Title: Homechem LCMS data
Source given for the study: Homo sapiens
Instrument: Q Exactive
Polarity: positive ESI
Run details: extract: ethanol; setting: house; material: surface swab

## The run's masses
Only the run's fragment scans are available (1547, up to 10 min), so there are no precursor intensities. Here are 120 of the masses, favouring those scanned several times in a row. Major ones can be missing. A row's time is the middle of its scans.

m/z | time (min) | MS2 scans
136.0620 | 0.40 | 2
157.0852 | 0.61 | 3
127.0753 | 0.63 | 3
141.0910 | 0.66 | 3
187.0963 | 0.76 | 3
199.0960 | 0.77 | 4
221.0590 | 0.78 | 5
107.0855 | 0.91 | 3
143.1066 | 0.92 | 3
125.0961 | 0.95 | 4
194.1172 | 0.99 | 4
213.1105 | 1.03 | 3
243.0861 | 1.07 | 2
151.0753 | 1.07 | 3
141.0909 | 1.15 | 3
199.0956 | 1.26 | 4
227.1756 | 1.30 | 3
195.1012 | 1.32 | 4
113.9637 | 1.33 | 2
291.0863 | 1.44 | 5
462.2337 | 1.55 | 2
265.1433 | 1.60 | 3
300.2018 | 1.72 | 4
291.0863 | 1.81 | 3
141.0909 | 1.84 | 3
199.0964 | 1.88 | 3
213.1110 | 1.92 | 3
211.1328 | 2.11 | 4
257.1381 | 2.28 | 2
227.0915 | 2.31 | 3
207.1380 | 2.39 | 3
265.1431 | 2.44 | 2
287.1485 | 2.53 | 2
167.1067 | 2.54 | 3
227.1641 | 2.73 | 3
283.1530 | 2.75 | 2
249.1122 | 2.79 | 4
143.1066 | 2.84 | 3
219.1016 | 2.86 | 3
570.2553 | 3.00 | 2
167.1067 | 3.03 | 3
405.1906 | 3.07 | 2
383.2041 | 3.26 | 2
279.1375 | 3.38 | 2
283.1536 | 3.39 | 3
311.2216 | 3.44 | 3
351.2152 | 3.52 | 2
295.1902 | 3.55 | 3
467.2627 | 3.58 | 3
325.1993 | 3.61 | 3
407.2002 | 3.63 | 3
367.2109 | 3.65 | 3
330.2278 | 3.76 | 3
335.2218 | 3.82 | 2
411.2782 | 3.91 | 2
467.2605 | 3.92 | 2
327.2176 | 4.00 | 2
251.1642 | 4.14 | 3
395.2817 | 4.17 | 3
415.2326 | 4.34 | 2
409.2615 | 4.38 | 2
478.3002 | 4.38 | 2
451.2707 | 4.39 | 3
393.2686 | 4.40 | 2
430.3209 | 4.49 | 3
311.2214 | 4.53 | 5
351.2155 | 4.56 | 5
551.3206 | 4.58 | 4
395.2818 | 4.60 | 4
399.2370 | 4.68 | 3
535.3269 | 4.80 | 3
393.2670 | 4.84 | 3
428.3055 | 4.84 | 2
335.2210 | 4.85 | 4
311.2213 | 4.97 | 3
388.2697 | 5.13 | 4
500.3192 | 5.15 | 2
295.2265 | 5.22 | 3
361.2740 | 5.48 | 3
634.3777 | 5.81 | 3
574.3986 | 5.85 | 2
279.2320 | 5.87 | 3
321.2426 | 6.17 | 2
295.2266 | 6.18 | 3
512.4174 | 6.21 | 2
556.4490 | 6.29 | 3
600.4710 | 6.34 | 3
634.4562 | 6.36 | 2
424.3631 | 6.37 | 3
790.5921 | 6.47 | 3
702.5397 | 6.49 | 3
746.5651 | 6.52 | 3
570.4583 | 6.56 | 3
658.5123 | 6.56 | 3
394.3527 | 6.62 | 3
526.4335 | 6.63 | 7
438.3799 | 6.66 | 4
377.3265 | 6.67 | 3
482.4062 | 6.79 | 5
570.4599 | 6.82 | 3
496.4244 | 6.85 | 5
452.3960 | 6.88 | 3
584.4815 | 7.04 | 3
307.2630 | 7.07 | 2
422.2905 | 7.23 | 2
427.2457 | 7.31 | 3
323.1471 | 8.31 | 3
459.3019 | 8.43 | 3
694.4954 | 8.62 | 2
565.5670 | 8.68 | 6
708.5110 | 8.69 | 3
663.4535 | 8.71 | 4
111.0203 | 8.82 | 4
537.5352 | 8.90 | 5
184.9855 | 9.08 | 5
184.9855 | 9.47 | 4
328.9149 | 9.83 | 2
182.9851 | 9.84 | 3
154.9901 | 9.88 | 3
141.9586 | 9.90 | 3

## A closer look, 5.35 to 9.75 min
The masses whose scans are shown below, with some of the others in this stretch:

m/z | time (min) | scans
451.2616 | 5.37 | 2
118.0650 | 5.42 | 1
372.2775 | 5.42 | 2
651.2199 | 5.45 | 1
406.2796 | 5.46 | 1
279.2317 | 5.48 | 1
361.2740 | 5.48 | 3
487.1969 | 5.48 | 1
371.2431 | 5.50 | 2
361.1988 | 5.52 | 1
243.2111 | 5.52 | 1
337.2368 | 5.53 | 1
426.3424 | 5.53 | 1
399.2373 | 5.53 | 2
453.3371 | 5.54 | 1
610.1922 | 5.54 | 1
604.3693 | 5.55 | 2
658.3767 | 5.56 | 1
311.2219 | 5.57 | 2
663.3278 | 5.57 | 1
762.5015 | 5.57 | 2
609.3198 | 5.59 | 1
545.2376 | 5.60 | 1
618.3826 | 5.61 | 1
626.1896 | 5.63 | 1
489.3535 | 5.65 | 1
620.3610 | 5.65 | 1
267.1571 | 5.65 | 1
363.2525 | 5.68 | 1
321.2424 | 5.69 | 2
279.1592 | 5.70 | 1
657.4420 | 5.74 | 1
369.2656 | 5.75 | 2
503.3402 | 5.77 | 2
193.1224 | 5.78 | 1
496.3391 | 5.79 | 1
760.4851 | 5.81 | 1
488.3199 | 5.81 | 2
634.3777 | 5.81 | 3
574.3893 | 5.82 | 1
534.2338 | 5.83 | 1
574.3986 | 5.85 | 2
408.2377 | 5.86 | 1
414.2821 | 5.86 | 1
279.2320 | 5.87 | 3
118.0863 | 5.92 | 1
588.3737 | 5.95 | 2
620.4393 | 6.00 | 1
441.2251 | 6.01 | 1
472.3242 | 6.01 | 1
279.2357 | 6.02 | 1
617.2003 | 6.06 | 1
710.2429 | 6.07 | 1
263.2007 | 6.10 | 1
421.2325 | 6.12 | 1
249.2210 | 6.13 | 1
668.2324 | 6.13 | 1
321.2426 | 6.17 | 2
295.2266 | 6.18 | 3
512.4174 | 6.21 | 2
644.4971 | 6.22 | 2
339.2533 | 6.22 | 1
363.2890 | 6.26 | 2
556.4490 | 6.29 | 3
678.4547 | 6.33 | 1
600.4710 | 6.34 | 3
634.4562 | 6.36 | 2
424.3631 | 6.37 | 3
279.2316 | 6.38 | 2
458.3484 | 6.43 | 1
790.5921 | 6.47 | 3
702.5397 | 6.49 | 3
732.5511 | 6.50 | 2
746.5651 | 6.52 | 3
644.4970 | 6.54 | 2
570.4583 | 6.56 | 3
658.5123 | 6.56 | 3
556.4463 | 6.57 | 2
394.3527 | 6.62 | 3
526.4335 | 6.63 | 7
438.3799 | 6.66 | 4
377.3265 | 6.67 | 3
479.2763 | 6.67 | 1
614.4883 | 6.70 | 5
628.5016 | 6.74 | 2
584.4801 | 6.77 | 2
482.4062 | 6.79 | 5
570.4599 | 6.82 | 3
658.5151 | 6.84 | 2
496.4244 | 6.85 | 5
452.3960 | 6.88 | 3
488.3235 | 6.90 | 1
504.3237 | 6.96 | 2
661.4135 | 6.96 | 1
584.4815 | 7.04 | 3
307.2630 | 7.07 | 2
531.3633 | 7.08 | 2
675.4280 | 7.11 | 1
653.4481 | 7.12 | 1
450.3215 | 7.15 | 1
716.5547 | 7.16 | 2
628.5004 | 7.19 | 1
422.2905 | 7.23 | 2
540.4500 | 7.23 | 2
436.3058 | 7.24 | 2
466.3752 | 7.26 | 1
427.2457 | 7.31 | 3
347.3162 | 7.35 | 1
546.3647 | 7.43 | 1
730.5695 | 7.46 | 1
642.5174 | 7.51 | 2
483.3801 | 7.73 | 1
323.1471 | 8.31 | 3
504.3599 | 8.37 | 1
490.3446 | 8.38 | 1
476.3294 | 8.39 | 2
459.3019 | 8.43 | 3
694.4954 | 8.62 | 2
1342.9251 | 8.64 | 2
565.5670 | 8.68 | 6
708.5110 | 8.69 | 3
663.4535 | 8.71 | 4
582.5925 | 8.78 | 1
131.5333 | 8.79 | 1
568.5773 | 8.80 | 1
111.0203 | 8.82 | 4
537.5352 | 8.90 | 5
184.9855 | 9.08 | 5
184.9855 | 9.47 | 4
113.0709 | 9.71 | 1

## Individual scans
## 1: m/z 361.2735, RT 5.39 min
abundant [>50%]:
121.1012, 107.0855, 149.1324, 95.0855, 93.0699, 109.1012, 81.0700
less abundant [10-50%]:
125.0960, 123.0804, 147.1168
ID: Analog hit: FA 18:4 ethyl ester | [M+H]+ | delta +56.0262 | +C3H4O. Formula C23H36O3, [M+H]+. The formula is firmer than the structure.
Fragment ions:
  81.0700 = C6H9+
  93.0699 = C7H9+
  95.0855 = C7H11+
  107.0855 = C8H11+
  109.1012 = C8H13+
  147.1168 = C11H15+
  149.1324 = C11H17+

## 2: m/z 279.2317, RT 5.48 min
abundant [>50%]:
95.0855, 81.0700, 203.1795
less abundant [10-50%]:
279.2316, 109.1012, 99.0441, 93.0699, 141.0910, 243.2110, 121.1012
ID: Likely the lipid FA 18:3 (C18H30O2, [M+H]+).
Fragment ions:
  81.0700 = C6H9+
  93.0699 = C7H9+
  95.0855 = C7H11+
  99.0441 = C5H7O2+
  109.1012 = C8H13+
  141.0910 = C8H13O2+
  203.1795 = C15H23+ (loss of C3H8O2)
  243.2110 = C18H27+ (loss of 2 H2O)
  279.2316 = precursor

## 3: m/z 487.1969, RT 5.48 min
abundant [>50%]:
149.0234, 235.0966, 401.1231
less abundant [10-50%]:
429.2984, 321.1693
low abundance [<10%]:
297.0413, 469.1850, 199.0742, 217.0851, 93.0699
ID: The ion is C26H31O9+.
Fragment ions:
  93.0699 = C7H9+
  149.0234 = C8H5O3+
  217.0851 = C13H13O3+
  235.0966 = C13H15O4+
  321.1693 = C18H25O5+
  401.1231 = C21H21O8+ (loss of C5H10O)
  469.1850 = C26H29O8+ (loss of H2O)

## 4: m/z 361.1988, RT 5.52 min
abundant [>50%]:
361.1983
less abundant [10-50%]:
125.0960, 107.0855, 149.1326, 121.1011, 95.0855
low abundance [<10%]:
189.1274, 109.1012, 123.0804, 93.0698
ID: The ion is C19H30NaO5+. This ion alone may not settle the call.
Fragment ions:
  93.0698 = C7H9+
  95.0855 = C7H11+
  107.0855 = C8H11+
  109.1012 = C8H13+
  149.1326 = C11H17+
  189.1274 = C13H17O+
  361.1983 = precursor

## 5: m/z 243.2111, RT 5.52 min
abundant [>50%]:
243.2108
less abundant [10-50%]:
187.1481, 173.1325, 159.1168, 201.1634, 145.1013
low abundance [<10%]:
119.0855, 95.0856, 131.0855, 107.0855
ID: Appears at about the same time as scan 2, and the two masses fit one molecule, C18H30O2, as [M+H]+ there and [M+H-2H2O]+ here. That would make the ion C18H27+.
Structure candidates, most likely first:
  CC(=CCO)C1=CC2=C(CCCC1)CCCC2(C)C as [M+H-H2O]+ 0.06
  CC1=CCC2(O)C(C)(C)C3CC1C2(C)CC3=C(C)C as [M+H-H2O]+ 0.04
  C=C1C=C2CCC3CCCC2(C3C)C2C1C2(C)C as [M+H]+ 0.03
  not listed 0.87
Fragment ions:
  95.0856 = C7H11+
  107.0855 = C8H11+
  119.0855 = C9H11+
  131.0855 = C10H11+
  145.1013 = C11H13+ (loss of C7H14)
  159.1168 = C12H15+ (loss of C6H12)
  173.1325 = C13H17+ (loss of C5H10)
  187.1481 = C14H19+ (loss of C4H8)
  201.1634 = C15H21+ (loss of C3H6)
  243.2108 = precursor

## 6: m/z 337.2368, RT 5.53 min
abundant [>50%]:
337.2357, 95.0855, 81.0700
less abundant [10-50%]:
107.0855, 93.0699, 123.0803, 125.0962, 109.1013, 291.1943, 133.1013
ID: The ion is C20H33O4+.
Fragment ions:
  81.0700 = C6H9+
  93.0699 = C7H9+
  95.0855 = C7H11+
  107.0855 = C8H11+
  109.1013 = C8H13+
  133.1013 = C10H13+
  291.1943 = C18H27O3+ (loss of C2H6O)
  337.2357 = precursor

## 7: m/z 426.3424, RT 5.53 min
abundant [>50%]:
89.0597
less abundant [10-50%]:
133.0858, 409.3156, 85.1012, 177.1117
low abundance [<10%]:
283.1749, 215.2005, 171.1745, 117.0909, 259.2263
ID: Tentatively CCCCCCCCCOCCOCCOCCOCCOCCOCCO (C21H44O7, [M+NH4]+). Likely class: Organooxygen compounds.
Structure candidates for C21H44O7 [M+NH4]+, most likely first:
  CCCCCCCCCOCCOCCOCCOCCOCCOCCO 0.65
  not listed 0.35
Fragment ions:
  85.1012 = C6H13+
  89.0597 = C4H9O2+
  117.0909 = C6H13O2+
  133.0858 = C6H13O3+
  171.1745 = C11H23O+
  177.1117 = C8H17O4+
  215.2005 = C13H27O2+
  283.1749 = C12H27O7+
  409.3156 = C21H45O7+ (loss of NH3)

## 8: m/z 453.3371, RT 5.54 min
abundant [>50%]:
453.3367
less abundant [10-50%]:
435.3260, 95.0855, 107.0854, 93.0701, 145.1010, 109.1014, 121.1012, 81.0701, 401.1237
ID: The ion is C30H45O3+.
Fragment ions:
  81.0701 = C6H9+
  93.0701 = C7H9+
  95.0855 = C7H11+
  107.0854 = C8H11+
  109.1014 = C8H13+
  145.1010 = C11H13+
  435.3260 = C30H43O2+ (loss of H2O)
  453.3367 = precursor

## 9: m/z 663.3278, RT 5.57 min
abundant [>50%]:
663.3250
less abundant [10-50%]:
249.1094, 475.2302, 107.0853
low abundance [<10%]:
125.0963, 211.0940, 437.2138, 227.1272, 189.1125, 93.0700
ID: Fragments with one fitting formula: 107.0853 C8H11+, 93.0700 C7H9+. Formula: undetermined. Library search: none.

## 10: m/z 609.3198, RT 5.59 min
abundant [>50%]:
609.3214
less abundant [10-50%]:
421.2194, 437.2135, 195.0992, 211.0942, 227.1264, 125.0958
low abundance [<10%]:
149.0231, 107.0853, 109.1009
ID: Fragments with one fitting formula: 109.1009 C8H13+, 107.0853 C8H11+. Formula: undetermined. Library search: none.

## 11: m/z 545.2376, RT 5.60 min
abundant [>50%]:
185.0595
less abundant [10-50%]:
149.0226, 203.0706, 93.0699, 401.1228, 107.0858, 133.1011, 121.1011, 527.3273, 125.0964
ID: Ion formula probably C29H37O10+. This ion alone may not settle the call.
Fragment ions:
  93.0699 = C7H9+
  107.0858 = C8H11+
  133.1011 = C10H13+
  149.0226 = C8H5O3+
  185.0595 = C12H9O2+
  203.0706 = C12H11O3+
  401.1228 = C21H21O8+

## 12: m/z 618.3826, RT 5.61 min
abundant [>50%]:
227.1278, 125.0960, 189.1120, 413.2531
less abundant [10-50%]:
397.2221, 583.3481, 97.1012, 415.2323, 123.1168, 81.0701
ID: Ion formula probably C31H56NO11+.
Fragment ions:
  81.0701 = C6H9+
  97.1012 = C7H13+
  123.1168 = C9H15+
  189.1120 = C9H17O4+
  227.1278 = C12H19O4+
  397.2221 = C21H33O7+
  413.2531 = C22H37O7+
  415.2323 = C21H35O8+
  583.3481 = C31H51O10+ (loss of H2O + NH3)

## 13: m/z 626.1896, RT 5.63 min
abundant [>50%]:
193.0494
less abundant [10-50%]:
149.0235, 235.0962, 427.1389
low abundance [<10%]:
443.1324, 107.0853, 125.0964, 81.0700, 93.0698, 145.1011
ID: Fragments with one fitting formula: 145.1011 C11H13+, 107.0853 C8H11+, 93.0698 C7H9+, 81.0700 C6H9+. Formula: undetermined. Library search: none.

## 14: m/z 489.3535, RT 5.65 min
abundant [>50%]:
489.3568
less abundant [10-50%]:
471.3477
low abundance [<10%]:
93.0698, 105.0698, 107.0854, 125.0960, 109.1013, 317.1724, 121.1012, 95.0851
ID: C28H50NaO5+; most likely C28H50O5 as [M+Na]+. No structure assigned.
Fragment ions:
  93.0698 = C7H9+
  95.0851 = C7H11+
  105.0698 = C8H9+
  107.0854 = C8H11+
  109.1013 = C8H13+
  317.1724 = C17H26NaO4+
  489.3568 = precursor

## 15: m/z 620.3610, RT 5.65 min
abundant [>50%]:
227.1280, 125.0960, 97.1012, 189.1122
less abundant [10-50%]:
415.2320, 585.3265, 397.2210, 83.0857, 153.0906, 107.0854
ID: Ion formula probably C30H54NO12+. This scan alone may not settle the call.
Fragment ions:
  83.0857 = C6H11+
  97.1012 = C7H13+
  107.0854 = C8H11+
  153.0906 = C9H13O2+
  189.1122 = C9H17O4+
  227.1280 = C12H19O4+
  397.2210 = C21H33O7+
  415.2320 = C21H35O8+
  585.3265 = C30H49O11+ (loss of H2O + NH3)

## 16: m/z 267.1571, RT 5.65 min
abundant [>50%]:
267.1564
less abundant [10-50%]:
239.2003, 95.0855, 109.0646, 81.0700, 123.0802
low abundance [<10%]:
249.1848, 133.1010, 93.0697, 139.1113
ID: The ion is C13H24NaO4+. This ion alone may not settle the call.
Fragment ions:
  81.0700 = C6H9+
  93.0697 = C7H9+
  95.0855 = C7H11+
  109.0646 = C7H9O+
  133.1010 = C10H13+
  139.1113 = C9H15O+
  267.1564 = precursor

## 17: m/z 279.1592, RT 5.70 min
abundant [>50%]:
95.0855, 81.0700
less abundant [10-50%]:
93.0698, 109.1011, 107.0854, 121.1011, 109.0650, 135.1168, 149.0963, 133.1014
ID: C16H23O4+; most likely C16H22O4 as [M+H]+. No structure assigned. This scan alone may not settle the call.
Fragment ions:
  81.0700 = C6H9+
  93.0698 = C7H9+
  95.0855 = C7H11+
  107.0854 = C8H11+
  109.0650 = C7H9O+
  109.1011 = C8H13+
  133.1014 = C10H13+
  135.1168 = C10H15+
  149.0963 = C10H13O+

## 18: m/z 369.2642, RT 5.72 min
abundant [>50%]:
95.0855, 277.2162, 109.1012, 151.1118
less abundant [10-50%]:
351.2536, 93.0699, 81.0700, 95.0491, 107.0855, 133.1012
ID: Likely the lipid MG 18:3;O (C21H36O5, [M+H]+).
Fragment ions:
  81.0700 = C6H9+
  93.0699 = C7H9+
  95.0491 = C6H7O+
  95.0855 = C7H11+
  107.0855 = C8H11+
  109.1012 = C8H13+
  133.1012 = C10H13+
  151.1118 = C10H15O+
  277.2162 = C18H29O2+ (loss of C3H8O3)
  351.2536 = C21H35O4+ (loss of H2O)

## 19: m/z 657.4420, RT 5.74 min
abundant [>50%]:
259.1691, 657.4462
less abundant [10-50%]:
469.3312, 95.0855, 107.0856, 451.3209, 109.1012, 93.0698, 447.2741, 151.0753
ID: Fragments with one fitting formula: 109.1012 C8H13+, 107.0856 C8H11+, 95.0855 C7H11+, 93.0698 C7H9+. Formula candidates: C33H61N4O9+ 0.21. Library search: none.

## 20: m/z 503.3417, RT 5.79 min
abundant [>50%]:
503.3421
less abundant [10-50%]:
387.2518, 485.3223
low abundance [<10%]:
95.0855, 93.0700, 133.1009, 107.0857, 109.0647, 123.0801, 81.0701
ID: Fragments with one fitting formula: 133.1009 C10H13+, 109.0647 C7H9O+, 107.0857 C8H11+, 95.0855 C7H11+, 93.0700 C7H9+, 81.0701 C6H9+. Formula: undetermined. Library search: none.

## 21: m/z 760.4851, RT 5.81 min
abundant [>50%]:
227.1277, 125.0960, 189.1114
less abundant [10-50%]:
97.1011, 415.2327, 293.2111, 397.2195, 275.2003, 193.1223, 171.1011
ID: C39H70NO13+; most likely C39H66O13 as [M+NH4]+. No structure assigned.
Fragment ions:
  97.1011 = C7H13+
  171.1011 = C9H15O3+
  189.1114 = C9H17O4+
  193.1223 = C12H17O2+
  227.1277 = C12H19O4+
  275.2003 = C18H27O2+
  293.2111 = C18H29O3+
  415.2327 = C21H35O8+

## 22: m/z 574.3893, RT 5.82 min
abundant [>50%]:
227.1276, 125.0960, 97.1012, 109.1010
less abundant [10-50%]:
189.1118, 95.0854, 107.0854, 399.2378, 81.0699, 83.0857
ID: Fragments with one fitting formula: 109.1010 C8H13+, 107.0854 C8H11+, 97.1012 C7H13+, 95.0854 C7H11+, 83.0857 C6H11+, 81.0699 C6H9+. Formula: undetermined. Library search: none.

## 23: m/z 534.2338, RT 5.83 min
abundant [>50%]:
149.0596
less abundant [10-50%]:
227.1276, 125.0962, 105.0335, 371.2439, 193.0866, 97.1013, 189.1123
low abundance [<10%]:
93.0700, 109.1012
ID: C27H36NO10+; most likely C27H32O10 as [M+NH4]+. No structure assigned. This scan alone may not settle the call.
Structure candidates for C27H32O10 [M+NH4]+, most likely first:
  O=C(CCCC(=O)OCCOCCOC(=O)c1ccccc1)OCCOCCOC(=O)c1ccccc1 (in silico) 0.16
  not listed 0.84
Fragment ions:
  93.0700 = C7H9+
  97.1013 = C7H13+
  105.0335 = C7H5O+
  109.1012 = C8H13+
  149.0596 = C9H9O2+
  189.1123 = C9H17O4+
  193.0866 = C11H13O3+
  227.1276 = C12H19O4+
  371.2439 = C23H33NO3+•

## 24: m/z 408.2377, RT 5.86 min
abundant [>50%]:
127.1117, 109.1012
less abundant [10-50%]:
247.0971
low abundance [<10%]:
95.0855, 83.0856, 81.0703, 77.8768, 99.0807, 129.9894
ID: Ion formula probably C22H34NO6+. This scan alone may not settle the call.
Fragment ions:
  83.0856 = C6H11+
  95.0855 = C7H11+
  109.1012 = C8H13+
  127.1117 = C8H15O+
  247.0971 = C14H15O4+

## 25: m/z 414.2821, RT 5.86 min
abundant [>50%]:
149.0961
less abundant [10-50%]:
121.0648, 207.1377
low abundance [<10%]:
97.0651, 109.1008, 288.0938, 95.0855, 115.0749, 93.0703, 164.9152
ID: Fragments with one fitting formula: 149.0961 C10H13O+, 121.0648 C8H9O+, 109.1008 C8H13+, 97.0651 C6H9O+, 95.0855 C7H11+, 93.0703 C7H9+. Formula candidates: C20H41NNaO6+ 0.14. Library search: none.

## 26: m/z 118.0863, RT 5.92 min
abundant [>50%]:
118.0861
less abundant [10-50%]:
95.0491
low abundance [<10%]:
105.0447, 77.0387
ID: Ion formula probably C5H12NO2+.

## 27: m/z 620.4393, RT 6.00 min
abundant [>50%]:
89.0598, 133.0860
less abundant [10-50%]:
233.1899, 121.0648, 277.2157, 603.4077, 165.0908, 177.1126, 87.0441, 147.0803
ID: Tentatively Igepal CA, CC(C)(C)CC(C)(C)c1ccc(OCCOCCOCCOCCOCCOCCOCCOCCOCCO)cc1 (C32H58O10, [M+NH4]+). Likely class: Benzene and substituted derivatives.
Structure candidates for C32H58O10 [M+NH4]+, most likely first:
  Igepal CA, CC(C)(C)CC(C)(C)c1ccc(OCCOCCOCCOCCOCCOCCOCCOCCOCCO)cc1 0.53
  CCCCCCCCc1ccc(OCCOCCOCCOCCOCCOCCOCCOCCOCCO)cc1 0.13
  not listed 0.34
Fragment ions:
  87.0441 = C4H7O2+
  89.0598 = C4H9O2+
  121.0648 = C8H9O+
  133.0860 = C6H13O3+
  147.0803 = C10H11O+
  165.0908 = C10H13O2+
  177.1126 = C8H17O4+
  233.1899 = C16H25O+
  277.2157 = C18H29O2+
  603.4077 = C32H59O10+ (loss of NH3)

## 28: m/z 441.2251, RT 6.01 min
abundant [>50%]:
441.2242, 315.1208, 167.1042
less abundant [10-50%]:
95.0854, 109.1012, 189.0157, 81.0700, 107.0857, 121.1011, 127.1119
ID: Ion formula probably C24H34NaO6+.
Structure candidates for C24H34O6 [M+Na]+, most likely first:
  dioctanoyl benzene-1,2-dicarboxylate, CCCCCCCC(=O)OC(=O)c1ccccc1C(=O)OC(=O)CCCCCCC 0.20
  bis(2-ethyl-5-oxohexyl) benzene-1,2-dicarboxylate, CCC(CCC(C)=O)COC(=O)c1ccccc1C(=O)OCC(CC)CCC(C)=O 0.06
  bis(2-ethylhexanoyl) benzene-1,2-dicarboxylate, CCCCC(CC)C(=O)OC(=O)c1ccccc1C(=O)OC(=O)C(CC)CCCC 0.03
  not listed 0.71
Fragment ions:
  81.0700 = C6H9+
  95.0854 = C7H11+
  107.0857 = C8H11+
  109.1012 = C8H13+
  127.1119 = C8H15O+
  167.1042 = C8H16NaO2+
  189.0157 = C8H6NaO4+
  315.1208 = C16H20NaO5+
  441.2242 = precursor

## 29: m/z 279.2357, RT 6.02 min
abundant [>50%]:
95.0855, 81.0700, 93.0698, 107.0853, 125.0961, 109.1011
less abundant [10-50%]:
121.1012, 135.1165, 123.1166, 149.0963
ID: Formula: undetermined. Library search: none.

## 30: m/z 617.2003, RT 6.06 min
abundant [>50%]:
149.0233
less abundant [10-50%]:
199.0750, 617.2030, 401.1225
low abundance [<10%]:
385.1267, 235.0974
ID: Formula candidates: C34H33O11+ 0.26. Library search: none.

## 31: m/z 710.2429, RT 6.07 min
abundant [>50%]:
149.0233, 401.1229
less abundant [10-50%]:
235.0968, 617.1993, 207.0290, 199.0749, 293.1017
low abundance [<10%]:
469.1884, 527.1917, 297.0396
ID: Formula candidates: C36H40NO14+ 0.25. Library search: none.

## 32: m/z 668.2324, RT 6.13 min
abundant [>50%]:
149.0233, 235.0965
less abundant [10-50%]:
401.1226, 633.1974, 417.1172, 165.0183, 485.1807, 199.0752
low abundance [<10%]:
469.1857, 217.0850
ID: Mass differences fit H2O + NH3 to 633.1974. Formula candidates: C34H38NO13+ 0.09. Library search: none.

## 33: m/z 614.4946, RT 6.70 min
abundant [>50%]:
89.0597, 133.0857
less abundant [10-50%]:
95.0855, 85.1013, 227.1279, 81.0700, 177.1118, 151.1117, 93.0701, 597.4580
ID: Fragments with one fitting formula: 151.1117 C10H15O+, 133.0857 C6H13O3+, 95.0855 C7H11+, 93.0701 C7H9+, 89.0597 C4H9O2+, 85.1013 C6H13+, 81.0700 C6H9+. Formula: undetermined. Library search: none.

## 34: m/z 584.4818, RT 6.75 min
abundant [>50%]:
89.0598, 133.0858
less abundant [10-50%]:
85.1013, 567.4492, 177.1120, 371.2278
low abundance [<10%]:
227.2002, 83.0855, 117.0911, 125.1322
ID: Fragments with one fitting formula: 133.0858 C6H13O3+, 125.1322 C9H17+, 117.0911 C6H13O2+, 89.0598 C4H9O2+, 85.1013 C6H13+, 83.0855 C6H11+. Formula: undetermined. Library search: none.

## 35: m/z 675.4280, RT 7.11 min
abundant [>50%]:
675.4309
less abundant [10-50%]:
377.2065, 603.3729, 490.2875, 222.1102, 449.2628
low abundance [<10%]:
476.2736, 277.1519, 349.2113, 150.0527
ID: Ion formula probably C34H60N4NaO8+.
Fragment ions:
  150.0527 = C6H9NNaO2+
  222.1102 = C10H17NNaO3+
  277.1519 = C13H22N2NaO3+
  377.2065 = C20H29N2O5+
  490.2875 = C24H41N3NaO6+
  675.4309 = precursor

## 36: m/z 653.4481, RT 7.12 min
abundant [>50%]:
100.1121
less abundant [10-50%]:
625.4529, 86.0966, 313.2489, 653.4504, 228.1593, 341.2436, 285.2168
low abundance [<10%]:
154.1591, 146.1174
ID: [M+H]+ of C34H60N4O8; a weak lead is Sporidesmolide II, CCC(C)C1N=C(O)C(C(C)C)OC(=O)C(CC(C)C)N(C)C(=O)C(C(C)C)N=C(O)C(C(C)C)OC(=O)C(CC(C)C)N=C1O or something close to it. Likely class: Peptidomimetics.
Fragment ions:
  86.0966 = C5H12N+
  100.1121 = C6H14N+
  146.1174 = C7H16NO2+
  154.1591 = C10H20N+
  228.1593 = C12H22NO3+
  285.2168 = C15H29N2O3+
  313.2489 = C17H33N2O3+
  341.2436 = C18H33N2O4+
  625.4529 = C33H61N4O7+ (loss of CO)
  653.4504 = precursor

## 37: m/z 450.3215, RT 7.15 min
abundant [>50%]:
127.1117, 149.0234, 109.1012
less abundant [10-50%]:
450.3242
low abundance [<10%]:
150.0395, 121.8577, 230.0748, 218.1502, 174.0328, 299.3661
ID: C26H44NO5+; most likely C26H40O5 as [M+NH4]+. No structure assigned.
Fragment ions:
  109.1012 = C8H13+
  127.1117 = C8H15O+
  149.0234 = C8H5O3+
  150.0395 = C4H8NO5+
  450.3242 = precursor

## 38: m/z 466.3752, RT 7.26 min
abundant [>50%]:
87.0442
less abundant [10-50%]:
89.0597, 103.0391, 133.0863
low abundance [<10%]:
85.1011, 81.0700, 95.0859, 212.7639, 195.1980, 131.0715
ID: C24H52NO7+; most likely C24H48O7 as [M+NH4]+. No structure assigned. Likely class: Carboxylic acids and derivatives.
Fragment ions:
  81.0700 = C6H9+
  85.1011 = C6H13+
  87.0442 = C4H7O2+
  95.0859 = C7H11+
  103.0391 = C4H7O3+

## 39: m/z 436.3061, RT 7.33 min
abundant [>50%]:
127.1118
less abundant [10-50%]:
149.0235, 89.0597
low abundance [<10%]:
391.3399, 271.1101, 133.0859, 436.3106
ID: Ion formula probably C25H42NO5+.
Fragment ions:
  127.1118 = C8H15O+
  149.0235 = C8H5O3+
  436.3106 = precursor

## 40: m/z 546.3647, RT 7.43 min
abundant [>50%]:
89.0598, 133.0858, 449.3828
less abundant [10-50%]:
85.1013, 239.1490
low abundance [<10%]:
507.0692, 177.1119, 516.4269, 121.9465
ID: C25H56NO9S+; most likely C25H52O9S as [M+NH4]+. No structure assigned. Likely class: Organic sulfuric acids and derivatives.
Structure candidates for C25H52O9S [M+NH4]+, most likely first:
  CCCCCCCCCCCCCCCOCCOCCOCCOCCOCCOS(=O)(=O)O 0.47
  not listed 0.53
Fragment ions:
  85.1013 = C6H13+
  89.0598 = C4H9O2+
  133.0858 = C6H13O3+
  177.1119 = C8H17O4+
  239.1490 = C10H23O6+
  449.3828 = C25H53O6+ (loss of H3NO3S)

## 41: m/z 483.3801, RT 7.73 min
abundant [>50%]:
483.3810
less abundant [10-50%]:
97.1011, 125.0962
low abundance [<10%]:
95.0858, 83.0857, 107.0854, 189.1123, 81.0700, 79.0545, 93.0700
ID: Ion formula probably C27H51N2O5+. This ion alone may not settle the call.
Fragment ions:
  79.0545 = C6H7+
  81.0700 = C6H9+
  83.0857 = C6H11+
  93.0700 = C7H9+
  95.0858 = C7H11+
  97.1011 = C7H13+
  107.0854 = C8H11+
  189.1123 = C9H17O4+
  483.3810 = precursor

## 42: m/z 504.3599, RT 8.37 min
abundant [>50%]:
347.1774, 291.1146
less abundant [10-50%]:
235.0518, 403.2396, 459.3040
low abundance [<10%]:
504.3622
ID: Formula candidates: C30H51NO3P+ 0.21. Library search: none.

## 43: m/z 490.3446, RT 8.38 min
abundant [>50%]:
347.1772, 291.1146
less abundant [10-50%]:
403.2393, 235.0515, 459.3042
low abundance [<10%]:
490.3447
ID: Ion formula probably C29H49NO3P+. This ion alone may not settle the call.
Fragment ions:
  235.0515 = C12H12O3P+
  291.1146 = C16H20O3P+
  347.1772 = C20H28O3P+
  403.2393 = C24H36O3P+ (loss of C5H13N)
  459.3042 = C28H44O3P+ (loss of CH5N)
  490.3447 = precursor

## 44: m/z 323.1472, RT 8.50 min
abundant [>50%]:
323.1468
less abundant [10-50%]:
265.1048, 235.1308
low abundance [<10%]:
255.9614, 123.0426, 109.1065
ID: Ion formula probably C15H24NaO6+.
Fragment ions:
  123.0426 = C5H8NaO2+
  235.1308 = C12H20NaO3+ (loss of C3H4O3)
  265.1048 = C12H18NaO5+ (loss of C3H6O)
  323.1468 = precursor

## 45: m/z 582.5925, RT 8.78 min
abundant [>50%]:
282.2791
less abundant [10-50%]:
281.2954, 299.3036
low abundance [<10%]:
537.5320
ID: Ion formula probably C36H76N3O2+.
Structure candidates for C36H72N2O2 [M+NH4]+, most likely first:
  N-[2-(hexadecanoylamino)ethyl]octadecanamide, CCCCCCCCCCCCCCCCCC(=O)NCCNC(=O)CCCCCCCCCCCCCCC 0.43
  not listed 0.57
Fragment ions:
  281.2954 = C18H37N2+
  282.2791 = C18H36NO+

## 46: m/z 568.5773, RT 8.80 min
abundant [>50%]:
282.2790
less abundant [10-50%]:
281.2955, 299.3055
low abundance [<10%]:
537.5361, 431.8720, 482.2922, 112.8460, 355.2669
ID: [M+NH4]+ of C35H70N2O2; a weak lead is N-[2-(hexadecanoylamino)ethyl]heptadecanamide, CCCCCCCCCCCCCCCCC(=O)NCCNC(=O)CCCCCCCCCCCCCCC or something close to it.
Fragment ions:
  281.2955 = C18H37N2+
  282.2790 = C18H36NO+
  299.3055 = C18H39N2O+
  537.5361 = C34H69N2O2+ (loss of CH5N)

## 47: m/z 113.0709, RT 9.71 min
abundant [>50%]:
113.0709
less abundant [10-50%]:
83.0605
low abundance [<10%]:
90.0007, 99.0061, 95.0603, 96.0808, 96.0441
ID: C5H9N2O+; most likely C5H8N2O as [M+H]+. No structure assigned.
Fragment ions:
  83.0605 = C4H7N2+ (loss of CH2O)
  95.0603 = C5H7N2+ (loss of H2O)
  96.0441 = C5H6NO+ (loss of NH3)
  113.0709 = precursor

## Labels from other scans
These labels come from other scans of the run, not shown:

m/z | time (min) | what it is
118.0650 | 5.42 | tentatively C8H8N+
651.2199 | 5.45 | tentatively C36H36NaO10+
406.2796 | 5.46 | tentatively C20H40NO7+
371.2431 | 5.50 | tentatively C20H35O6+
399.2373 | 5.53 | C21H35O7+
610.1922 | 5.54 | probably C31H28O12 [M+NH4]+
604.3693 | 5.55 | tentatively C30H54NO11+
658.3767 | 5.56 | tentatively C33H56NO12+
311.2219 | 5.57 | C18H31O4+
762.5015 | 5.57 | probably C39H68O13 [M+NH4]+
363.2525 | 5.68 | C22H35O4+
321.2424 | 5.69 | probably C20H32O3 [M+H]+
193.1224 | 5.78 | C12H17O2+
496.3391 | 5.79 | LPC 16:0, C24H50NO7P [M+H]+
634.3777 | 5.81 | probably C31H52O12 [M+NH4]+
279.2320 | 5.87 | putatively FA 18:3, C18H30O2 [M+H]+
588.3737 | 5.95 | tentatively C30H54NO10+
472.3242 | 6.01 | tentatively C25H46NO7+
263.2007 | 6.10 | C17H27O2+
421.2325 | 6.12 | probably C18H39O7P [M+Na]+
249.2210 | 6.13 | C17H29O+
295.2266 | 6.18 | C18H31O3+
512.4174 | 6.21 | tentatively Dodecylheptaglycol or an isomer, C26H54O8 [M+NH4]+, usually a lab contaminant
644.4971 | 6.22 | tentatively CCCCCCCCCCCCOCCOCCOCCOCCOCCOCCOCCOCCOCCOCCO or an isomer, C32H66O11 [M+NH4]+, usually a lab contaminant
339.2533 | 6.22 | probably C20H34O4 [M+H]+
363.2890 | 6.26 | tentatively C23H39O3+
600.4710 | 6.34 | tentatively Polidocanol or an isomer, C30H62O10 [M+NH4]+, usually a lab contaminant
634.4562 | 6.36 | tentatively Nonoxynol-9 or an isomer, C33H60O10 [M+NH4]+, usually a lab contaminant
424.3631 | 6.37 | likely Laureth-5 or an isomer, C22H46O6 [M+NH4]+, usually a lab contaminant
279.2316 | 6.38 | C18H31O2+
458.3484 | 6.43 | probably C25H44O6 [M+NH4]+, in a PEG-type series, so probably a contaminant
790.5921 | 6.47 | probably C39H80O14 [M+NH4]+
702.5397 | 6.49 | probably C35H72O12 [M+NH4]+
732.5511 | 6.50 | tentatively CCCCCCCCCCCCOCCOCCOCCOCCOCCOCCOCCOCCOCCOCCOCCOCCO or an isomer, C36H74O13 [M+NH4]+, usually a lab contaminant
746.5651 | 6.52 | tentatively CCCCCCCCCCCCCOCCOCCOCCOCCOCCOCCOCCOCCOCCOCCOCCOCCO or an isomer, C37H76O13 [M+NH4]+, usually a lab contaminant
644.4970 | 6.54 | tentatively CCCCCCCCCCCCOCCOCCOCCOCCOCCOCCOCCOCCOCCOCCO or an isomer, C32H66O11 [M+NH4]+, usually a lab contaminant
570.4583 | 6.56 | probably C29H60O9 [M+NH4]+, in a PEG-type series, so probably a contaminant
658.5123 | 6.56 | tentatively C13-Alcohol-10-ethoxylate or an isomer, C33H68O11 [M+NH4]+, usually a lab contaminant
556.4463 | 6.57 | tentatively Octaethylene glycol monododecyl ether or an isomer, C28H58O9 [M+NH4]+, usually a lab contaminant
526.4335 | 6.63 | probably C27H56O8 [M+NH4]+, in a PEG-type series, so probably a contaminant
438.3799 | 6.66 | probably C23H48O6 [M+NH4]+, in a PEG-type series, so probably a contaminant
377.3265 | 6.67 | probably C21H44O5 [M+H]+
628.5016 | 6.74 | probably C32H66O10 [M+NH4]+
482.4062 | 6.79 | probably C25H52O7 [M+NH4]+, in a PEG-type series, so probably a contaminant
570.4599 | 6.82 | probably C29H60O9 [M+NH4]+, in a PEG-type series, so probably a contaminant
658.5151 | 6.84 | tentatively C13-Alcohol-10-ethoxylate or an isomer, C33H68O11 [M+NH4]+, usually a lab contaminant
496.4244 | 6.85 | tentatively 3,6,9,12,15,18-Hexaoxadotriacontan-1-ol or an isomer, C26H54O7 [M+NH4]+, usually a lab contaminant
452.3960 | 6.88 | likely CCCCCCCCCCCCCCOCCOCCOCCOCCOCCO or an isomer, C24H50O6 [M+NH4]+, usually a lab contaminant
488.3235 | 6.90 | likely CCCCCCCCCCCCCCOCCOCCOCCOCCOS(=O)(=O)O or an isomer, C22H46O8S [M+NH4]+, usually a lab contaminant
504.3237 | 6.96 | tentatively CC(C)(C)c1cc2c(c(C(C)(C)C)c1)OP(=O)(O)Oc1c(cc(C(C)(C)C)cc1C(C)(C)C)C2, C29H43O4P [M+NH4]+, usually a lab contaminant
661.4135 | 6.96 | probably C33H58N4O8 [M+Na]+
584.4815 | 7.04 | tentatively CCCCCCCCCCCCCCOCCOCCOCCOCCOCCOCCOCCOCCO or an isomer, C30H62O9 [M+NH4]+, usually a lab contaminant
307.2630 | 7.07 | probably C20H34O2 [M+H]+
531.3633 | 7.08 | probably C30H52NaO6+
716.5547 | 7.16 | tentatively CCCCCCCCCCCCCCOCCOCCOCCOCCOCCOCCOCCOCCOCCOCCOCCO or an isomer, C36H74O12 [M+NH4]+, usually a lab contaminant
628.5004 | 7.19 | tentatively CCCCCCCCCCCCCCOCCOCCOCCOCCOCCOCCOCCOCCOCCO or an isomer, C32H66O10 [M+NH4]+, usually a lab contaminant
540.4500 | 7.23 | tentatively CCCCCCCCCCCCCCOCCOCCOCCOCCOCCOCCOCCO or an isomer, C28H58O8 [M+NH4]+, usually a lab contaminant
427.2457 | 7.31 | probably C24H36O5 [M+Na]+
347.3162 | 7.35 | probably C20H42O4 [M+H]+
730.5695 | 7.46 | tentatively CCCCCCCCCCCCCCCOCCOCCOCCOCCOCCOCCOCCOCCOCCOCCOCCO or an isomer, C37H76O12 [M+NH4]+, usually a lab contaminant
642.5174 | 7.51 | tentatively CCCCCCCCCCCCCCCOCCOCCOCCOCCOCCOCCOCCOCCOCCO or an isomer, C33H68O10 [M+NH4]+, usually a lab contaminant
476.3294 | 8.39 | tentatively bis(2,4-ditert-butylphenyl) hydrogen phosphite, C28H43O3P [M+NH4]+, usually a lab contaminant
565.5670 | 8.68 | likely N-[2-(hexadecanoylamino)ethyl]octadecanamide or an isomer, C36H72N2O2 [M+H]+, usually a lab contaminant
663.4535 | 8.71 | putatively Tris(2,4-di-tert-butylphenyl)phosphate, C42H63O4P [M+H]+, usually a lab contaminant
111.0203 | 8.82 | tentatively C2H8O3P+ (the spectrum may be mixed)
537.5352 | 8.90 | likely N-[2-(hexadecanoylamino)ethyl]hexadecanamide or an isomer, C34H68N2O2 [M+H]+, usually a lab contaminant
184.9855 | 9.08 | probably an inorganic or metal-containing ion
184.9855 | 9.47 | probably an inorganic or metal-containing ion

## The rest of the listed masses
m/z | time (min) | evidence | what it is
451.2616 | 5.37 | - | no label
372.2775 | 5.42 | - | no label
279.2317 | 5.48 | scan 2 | likely FA 18:3, C18H30O2 [M+H]+
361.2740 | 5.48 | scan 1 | probably C23H36O3 [M+H]+
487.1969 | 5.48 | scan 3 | C26H31O9+
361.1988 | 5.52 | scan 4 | probably C19H30NaO5+
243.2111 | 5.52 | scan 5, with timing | probably [M+H-2H2O]+ of the molecule that gives 279.2317 (likely FA 18:3)
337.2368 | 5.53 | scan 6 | C20H33O4+
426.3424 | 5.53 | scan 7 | tentatively CCCCCCCCCOCCOCCOCCOCCOCCOCCO, C21H44O7 [M+NH4]+, usually a lab contaminant
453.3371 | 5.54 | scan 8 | C30H45O3+
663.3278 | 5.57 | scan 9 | no label
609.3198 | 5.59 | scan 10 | no label
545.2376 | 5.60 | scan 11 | tentatively C29H37O10+
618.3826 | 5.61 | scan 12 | tentatively C31H56NO11+
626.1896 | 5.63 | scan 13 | no label
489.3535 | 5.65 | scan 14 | probably C28H50O5 [M+Na]+
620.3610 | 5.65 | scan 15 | tentatively C30H54NO12+
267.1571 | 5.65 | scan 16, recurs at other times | probably C13H24NaO4+ (perhaps background, or a peak's tail)
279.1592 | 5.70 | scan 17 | probably C16H22O4 [M+H]+
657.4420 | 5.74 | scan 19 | no label
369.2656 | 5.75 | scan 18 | likely MG 18:3;O, C21H36O5 [M+H]+
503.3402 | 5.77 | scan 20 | no label
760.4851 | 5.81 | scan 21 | probably C39H66O13 [M+NH4]+
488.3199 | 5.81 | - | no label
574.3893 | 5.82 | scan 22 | no label
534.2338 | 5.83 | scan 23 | probably C27H32O10 [M+NH4]+
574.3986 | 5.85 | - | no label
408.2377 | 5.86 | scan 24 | tentatively C22H34NO6+
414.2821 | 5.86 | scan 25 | no label
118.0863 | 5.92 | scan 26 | tentatively C5H12NO2+
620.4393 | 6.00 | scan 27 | tentatively Igepal CA, C32H58O10 [M+NH4]+, usually a lab contaminant
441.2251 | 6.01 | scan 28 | tentatively C24H34NaO6+
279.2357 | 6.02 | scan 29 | no label
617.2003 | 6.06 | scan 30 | no label
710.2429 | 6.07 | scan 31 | no label
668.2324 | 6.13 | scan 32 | no label
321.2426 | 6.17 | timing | probably [M+H-H2O]+ of the molecule that gives 339.2533 (C20H34O4)
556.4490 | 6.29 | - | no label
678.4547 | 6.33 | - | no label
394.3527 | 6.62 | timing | probably [M+NH4]+ of the molecule that gives 377.3265 (C21H44O5)
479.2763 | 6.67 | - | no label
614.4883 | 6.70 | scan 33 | no label
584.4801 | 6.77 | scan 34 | no label
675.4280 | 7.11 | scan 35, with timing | probably [M+Na]+ of the molecule that gives 653.4481 (tentatively Sporidesmolide II or an isomer)
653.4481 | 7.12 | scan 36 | tentatively Sporidesmolide II or an isomer, C34H60N4O8 [M+H]+
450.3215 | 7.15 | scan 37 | probably C26H40O5 [M+NH4]+
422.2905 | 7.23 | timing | probably [M+NH4]+ of the molecule that gives 427.2457 (C24H36O5)
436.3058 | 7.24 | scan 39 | tentatively C25H42NO5+
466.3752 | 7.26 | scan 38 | probably C24H48O7 [M+NH4]+
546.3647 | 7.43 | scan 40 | probably C25H52O9S [M+NH4]+
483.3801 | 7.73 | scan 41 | tentatively C27H51N2O5+
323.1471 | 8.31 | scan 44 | tentatively C15H24NaO6+
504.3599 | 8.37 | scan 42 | no label
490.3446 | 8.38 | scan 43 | tentatively C29H49NO3P+
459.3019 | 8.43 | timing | probably [M+H]+ of the molecule that gives 476.3294 (C28H43O3P), usually a lab contaminant
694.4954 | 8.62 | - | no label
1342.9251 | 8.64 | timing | probably [2M+NH4]+ of the molecule that gives 663.4535 (putatively Tris(2,4-di-tert-butylphenyl)phosphate), usually a lab contaminant
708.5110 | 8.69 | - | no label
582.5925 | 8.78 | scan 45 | tentatively C36H76N3O2+
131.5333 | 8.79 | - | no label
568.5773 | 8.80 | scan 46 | tentatively N-[2-(hexadecanoylamino)ethyl]heptadecanamide or an isomer, C35H70N2O2 [M+NH4]+, usually a lab contaminant
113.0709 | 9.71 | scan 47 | probably C5H8N2O [M+H]+

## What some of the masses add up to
- At 5.48 min, 2 masses probably come from one molecule, likely FA 18:3 (C18H30O2): 279.2317 [M+H]+ and 243.2111 [M+H-2H2O]+.
- At 6.22 min, 2 masses probably come from one molecule, C20H34O4: 339.2533 [M+H]+ and 321.2426 [M+H-H2O]+.
- At 6.67 min, 2 masses probably come from one molecule, C21H44O5: 377.3265 [M+H]+ and 394.3527 [M+NH4]+.
- At 7.12 min, 2 masses probably come from one molecule, tentatively Sporidesmolide II or an isomer (C34H60N4O8): 653.4481 [M+H]+ and 675.4280 [M+Na]+.
- At 7.31 min, 2 masses probably come from one molecule, C24H36O5: 427.2457 [M+Na]+ and 422.2905 [M+NH4]+.
- At 8.39 min, 2 masses probably come from one molecule, tentatively bis(2,4-ditert-butylphenyl) hydrogen phosphite (C28H43O3P), usually a lab contaminant: 476.3294 [M+NH4]+ and 459.3019 [M+H]+.
- At 8.71 min, 2 masses probably come from one molecule, putatively Tris(2,4-di-tert-butylphenyl)phosphate (C42H63O4P), usually a lab contaminant: 663.4535 [M+H]+ and 1342.9251 [2M+NH4]+.